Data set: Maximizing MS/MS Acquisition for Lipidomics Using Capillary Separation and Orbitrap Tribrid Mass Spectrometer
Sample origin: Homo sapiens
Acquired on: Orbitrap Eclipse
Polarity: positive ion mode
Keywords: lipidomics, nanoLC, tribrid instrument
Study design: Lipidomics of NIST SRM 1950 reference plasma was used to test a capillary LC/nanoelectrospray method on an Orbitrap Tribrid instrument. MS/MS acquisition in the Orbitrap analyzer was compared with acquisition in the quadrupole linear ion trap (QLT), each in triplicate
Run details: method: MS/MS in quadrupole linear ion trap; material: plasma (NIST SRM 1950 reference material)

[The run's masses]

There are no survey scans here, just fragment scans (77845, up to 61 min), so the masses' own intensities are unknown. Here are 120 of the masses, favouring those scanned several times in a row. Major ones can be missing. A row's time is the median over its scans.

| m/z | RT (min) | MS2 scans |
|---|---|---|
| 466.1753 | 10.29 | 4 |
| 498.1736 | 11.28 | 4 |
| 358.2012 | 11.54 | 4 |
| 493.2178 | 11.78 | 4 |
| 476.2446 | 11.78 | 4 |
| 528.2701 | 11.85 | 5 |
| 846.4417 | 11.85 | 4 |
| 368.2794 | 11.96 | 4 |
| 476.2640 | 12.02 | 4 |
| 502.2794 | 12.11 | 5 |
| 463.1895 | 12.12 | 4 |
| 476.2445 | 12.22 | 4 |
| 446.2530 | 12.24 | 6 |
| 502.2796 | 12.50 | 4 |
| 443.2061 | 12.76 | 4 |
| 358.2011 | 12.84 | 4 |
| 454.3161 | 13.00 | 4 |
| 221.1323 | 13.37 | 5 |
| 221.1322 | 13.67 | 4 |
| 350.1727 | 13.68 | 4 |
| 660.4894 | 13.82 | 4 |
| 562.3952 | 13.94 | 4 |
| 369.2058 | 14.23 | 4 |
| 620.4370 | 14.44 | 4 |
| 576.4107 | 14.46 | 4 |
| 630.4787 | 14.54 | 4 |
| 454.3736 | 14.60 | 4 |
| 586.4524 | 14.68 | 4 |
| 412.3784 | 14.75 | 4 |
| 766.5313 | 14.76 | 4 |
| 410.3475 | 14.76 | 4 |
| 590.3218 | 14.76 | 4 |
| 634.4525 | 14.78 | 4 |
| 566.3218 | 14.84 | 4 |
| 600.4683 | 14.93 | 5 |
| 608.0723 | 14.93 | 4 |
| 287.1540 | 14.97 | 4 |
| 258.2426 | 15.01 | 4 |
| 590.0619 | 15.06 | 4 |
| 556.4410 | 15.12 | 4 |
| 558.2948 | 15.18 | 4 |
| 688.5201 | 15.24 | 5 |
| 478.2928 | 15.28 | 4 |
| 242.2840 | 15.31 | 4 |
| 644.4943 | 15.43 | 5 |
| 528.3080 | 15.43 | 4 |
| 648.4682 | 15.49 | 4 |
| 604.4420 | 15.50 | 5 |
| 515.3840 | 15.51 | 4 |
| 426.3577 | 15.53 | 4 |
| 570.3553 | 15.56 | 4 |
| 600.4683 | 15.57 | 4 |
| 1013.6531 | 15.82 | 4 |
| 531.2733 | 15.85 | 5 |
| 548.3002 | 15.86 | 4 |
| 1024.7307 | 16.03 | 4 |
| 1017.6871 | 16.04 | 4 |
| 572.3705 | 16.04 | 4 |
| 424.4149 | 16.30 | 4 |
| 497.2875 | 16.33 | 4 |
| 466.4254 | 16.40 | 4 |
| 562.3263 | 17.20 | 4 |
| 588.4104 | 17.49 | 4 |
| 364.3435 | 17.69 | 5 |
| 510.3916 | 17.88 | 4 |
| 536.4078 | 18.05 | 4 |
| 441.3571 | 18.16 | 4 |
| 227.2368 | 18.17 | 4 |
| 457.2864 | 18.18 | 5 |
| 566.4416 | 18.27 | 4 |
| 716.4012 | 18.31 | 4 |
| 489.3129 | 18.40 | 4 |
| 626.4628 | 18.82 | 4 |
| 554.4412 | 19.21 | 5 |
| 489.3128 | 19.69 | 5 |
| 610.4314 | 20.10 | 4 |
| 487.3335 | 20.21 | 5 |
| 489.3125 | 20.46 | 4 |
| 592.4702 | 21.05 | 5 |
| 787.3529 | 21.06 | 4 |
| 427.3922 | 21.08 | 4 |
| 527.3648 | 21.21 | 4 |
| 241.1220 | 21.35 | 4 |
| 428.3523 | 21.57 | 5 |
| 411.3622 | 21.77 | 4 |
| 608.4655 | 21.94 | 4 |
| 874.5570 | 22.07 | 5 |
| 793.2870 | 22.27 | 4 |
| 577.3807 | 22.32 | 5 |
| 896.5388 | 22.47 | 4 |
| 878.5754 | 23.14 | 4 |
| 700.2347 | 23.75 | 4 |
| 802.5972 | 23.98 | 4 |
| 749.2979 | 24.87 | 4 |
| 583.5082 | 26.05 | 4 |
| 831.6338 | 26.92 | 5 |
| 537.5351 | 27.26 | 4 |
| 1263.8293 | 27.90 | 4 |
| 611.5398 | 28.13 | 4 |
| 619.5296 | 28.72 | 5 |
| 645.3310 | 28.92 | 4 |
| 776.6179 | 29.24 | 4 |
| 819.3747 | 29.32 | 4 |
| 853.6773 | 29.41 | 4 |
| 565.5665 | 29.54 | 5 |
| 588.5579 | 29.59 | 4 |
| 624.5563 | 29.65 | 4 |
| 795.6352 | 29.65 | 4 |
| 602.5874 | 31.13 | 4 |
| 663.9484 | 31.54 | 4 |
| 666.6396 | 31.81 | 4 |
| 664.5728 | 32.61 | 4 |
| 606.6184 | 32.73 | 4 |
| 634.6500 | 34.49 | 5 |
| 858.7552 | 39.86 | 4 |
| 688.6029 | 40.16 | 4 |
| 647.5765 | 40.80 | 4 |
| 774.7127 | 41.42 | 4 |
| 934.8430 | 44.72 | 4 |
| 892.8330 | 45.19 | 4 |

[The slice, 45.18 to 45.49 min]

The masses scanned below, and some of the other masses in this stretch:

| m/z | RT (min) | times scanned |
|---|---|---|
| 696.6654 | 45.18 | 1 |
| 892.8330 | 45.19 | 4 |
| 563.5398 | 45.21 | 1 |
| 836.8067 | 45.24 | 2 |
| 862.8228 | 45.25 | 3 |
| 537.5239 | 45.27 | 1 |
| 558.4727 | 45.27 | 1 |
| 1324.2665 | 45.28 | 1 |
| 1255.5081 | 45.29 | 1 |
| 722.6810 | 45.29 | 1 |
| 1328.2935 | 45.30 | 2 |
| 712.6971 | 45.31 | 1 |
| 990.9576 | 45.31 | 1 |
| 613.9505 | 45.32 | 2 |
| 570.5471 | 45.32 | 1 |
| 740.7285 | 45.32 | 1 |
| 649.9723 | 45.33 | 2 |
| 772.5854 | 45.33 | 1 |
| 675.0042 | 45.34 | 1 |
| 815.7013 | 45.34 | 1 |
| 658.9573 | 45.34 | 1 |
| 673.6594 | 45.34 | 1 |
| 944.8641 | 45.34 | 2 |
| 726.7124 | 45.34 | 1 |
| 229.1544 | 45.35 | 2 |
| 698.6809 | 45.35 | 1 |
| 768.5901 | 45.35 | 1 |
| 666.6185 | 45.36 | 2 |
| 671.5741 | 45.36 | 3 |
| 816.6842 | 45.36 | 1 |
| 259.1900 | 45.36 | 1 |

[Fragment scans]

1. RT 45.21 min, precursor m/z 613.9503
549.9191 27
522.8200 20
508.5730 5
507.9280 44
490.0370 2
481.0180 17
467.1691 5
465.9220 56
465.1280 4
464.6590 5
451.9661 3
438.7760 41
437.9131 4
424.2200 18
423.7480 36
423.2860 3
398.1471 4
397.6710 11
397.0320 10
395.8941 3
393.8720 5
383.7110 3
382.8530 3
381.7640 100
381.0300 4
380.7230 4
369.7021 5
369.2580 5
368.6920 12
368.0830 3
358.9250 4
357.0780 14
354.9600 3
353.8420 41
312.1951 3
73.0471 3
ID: Reads as inorganic or metal-containing ion. Confidence 0.65.

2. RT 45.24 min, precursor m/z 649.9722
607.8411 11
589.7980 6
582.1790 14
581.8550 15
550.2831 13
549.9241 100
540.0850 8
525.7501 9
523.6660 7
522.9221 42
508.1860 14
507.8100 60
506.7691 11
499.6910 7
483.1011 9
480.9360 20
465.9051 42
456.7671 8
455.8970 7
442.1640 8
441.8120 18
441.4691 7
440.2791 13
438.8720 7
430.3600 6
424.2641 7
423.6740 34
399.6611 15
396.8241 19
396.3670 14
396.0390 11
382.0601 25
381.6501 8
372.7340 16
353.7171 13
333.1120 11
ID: Reads as inorganic or metal-containing ion. Confidence 0.65.

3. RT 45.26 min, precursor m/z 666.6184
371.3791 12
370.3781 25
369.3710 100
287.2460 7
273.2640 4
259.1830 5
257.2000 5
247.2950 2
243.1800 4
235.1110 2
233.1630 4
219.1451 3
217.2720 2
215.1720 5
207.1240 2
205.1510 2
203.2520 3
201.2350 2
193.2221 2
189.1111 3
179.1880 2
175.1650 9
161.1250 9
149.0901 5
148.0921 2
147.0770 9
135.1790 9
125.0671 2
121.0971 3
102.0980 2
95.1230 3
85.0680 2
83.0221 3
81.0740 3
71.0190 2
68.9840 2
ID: Ion C45H80NO2+, likely [M+NH4]+ of C45H76O2; structure open. Confidence 0.92. Class: Steroids and steroid derivatives. A better scan would help confirm this.
Peak assignments:
  369.3710 C24H49O2+

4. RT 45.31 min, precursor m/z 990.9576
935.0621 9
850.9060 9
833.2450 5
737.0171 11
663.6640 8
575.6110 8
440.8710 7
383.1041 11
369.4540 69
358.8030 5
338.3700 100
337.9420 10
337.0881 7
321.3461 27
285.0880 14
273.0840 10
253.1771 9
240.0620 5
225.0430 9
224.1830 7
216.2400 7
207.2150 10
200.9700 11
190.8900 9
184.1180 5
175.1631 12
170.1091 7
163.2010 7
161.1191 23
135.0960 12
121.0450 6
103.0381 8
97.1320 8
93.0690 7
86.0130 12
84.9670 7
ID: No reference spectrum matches. Formula: undetermined.

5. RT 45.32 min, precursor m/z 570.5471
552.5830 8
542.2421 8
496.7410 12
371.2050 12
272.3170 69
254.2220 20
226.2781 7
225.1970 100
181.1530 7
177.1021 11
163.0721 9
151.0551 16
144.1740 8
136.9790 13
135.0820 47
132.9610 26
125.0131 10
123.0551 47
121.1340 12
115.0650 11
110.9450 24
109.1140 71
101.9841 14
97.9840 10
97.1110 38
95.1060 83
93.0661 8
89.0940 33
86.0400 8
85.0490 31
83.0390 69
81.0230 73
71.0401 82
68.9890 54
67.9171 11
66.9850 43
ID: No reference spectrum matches. Formula: undetermined.

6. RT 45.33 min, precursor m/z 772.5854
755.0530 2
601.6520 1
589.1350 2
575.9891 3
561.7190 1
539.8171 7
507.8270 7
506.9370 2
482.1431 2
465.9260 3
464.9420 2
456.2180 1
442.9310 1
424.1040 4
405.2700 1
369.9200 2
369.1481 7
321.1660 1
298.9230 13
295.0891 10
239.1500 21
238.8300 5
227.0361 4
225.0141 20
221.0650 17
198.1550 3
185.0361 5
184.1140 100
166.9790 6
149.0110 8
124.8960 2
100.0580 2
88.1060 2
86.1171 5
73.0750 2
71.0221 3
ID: Best ion formula, uncertain: C43H83NO8P+. Some main peaks are unassigned, so the spectrum may be mixed.

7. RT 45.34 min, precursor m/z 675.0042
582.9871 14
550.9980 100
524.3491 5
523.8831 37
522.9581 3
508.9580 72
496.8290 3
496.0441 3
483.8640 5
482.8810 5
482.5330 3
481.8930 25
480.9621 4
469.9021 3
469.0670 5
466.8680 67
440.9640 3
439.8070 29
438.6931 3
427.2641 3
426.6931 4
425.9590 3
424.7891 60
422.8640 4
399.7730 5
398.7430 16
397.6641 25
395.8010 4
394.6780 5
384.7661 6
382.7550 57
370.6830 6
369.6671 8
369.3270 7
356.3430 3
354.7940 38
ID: Reads as inorganic or metal-containing ion. Confidence 0.65.

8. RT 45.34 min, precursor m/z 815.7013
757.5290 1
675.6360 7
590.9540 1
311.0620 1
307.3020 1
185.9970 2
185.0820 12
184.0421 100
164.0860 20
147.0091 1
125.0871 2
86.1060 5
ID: Best ion formula, uncertain: C47H96N2O6P+. A better scan would help confirm this.

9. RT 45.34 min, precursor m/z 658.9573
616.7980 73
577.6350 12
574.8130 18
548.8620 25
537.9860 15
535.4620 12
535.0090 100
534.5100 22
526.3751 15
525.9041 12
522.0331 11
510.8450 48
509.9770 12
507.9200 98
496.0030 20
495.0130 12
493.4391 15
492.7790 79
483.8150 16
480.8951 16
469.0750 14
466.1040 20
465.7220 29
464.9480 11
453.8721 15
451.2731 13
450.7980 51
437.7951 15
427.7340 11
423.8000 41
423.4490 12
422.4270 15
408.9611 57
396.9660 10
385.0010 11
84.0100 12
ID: Reads as inorganic or metal-containing ion. Confidence 0.65.

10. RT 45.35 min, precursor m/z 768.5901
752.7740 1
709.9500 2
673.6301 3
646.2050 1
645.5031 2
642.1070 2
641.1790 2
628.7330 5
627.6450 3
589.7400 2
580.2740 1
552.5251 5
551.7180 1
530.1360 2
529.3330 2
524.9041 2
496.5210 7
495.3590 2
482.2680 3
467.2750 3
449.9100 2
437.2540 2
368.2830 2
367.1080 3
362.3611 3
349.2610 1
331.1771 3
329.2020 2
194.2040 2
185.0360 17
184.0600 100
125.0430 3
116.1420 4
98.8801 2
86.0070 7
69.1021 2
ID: Probably PC 36:2, C44H84NO8P, as [M+H-H2O]+. Confidence 0.74.
Peak assignments:
  185.0360 C8H10O3P+
  184.0600 C8H10NO4+

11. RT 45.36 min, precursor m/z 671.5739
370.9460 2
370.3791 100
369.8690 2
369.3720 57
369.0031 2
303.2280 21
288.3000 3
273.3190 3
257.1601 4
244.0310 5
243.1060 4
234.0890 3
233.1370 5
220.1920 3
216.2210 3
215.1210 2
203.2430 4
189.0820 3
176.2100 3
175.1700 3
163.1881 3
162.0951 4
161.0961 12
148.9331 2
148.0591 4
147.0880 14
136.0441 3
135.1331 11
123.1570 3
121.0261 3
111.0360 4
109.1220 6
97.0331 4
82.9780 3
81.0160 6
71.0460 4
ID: Probably CE 18:2, C45H76O2, as [M+Na]+. This ion alone may not settle the call. Confidence 0.76.
Peak assignments:
  369.3720 C24H49O2+
  303.2280 C18H32NaO2+
  161.0961 C11H13O+

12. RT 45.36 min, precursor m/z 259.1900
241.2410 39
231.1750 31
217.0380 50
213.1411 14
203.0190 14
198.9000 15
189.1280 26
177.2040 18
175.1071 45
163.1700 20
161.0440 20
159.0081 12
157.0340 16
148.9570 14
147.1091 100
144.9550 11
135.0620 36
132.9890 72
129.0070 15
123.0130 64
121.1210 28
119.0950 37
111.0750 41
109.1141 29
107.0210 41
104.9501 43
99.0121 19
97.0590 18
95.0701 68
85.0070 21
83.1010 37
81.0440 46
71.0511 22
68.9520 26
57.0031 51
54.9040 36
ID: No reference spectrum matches. Formula: undetermined.

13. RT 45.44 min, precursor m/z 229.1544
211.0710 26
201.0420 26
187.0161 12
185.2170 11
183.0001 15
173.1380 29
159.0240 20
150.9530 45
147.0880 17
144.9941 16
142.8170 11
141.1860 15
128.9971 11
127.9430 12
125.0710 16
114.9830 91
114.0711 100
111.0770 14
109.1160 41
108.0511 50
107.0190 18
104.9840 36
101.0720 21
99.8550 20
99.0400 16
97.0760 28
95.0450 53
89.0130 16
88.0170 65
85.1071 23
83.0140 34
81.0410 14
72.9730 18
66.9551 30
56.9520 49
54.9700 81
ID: Best ion formula, uncertain: C11H21N2O3+. A better scan would help confirm this.

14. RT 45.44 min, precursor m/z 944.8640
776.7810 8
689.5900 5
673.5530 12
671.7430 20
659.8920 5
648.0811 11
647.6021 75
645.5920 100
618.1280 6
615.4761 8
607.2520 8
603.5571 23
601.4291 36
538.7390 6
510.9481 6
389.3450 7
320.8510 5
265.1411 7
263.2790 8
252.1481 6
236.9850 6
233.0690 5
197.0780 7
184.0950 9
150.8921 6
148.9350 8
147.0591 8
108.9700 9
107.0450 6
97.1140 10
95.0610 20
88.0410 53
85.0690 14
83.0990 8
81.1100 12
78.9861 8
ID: Best ion formula, uncertain: C60H114NO6+.

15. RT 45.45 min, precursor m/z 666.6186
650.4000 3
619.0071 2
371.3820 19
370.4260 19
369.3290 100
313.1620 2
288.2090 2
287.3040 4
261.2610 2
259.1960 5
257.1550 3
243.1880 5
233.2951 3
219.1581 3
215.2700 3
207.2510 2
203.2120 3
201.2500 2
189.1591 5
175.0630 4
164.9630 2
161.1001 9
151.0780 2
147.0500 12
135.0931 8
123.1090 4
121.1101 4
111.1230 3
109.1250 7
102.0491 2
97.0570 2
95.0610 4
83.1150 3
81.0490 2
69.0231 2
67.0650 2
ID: Ion formula C45H80NO2+; adduct and structure open. A better scan would help confirm this. Some main peaks are unassigned, so the spectrum may be mixed.

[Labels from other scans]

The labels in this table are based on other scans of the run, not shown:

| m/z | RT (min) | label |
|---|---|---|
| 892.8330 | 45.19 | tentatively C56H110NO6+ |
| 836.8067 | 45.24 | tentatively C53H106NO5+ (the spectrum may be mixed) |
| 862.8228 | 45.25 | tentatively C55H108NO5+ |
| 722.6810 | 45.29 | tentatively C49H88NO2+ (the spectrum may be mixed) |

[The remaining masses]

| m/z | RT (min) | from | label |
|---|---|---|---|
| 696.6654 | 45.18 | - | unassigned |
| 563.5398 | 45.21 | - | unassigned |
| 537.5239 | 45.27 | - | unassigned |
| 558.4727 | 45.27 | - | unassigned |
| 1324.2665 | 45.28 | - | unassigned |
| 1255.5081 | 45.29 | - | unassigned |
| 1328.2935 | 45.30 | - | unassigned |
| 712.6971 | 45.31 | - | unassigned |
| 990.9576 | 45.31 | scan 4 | unassigned |
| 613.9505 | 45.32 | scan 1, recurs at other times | probably an inorganic or metal-containing ion (perhaps background, or a peak's tail) |
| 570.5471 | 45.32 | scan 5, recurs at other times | unassigned (perhaps background, or a peak's tail) |
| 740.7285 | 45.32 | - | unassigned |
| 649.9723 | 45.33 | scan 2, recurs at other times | probably an inorganic or metal-containing ion (perhaps background, or a peak's tail) |
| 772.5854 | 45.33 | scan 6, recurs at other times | tentatively C43H83NO8P+ (the spectrum may be mixed) (perhaps background, or a peak's tail) |
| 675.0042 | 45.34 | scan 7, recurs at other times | probably an inorganic or metal-containing ion (perhaps background, or a peak's tail) |
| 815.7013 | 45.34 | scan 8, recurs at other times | tentatively C47H96N2O6P+ (perhaps background, or a peak's tail) |
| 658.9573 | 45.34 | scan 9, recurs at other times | probably an inorganic or metal-containing ion (perhaps background, or a peak's tail) |
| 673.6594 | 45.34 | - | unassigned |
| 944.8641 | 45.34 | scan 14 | tentatively C60H114NO6+ |
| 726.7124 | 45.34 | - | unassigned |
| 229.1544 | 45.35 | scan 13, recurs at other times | tentatively C11H21N2O3+ (perhaps background, or a peak's tail) |
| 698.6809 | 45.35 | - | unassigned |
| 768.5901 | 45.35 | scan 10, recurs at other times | likely PC 36:2, C44H84NO8P [M+H-H2O]+ (perhaps background, or a peak's tail) |
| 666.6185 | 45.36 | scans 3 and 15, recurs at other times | probably C45H76O2 [M+NH4]+ (perhaps background, or a peak's tail) |
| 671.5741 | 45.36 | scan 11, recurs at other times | likely CE 18:2, C45H76O2 [M+Na]+ (perhaps background, or a peak's tail) |
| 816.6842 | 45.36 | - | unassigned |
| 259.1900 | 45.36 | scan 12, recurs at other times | unassigned (perhaps background, or a peak's tail) |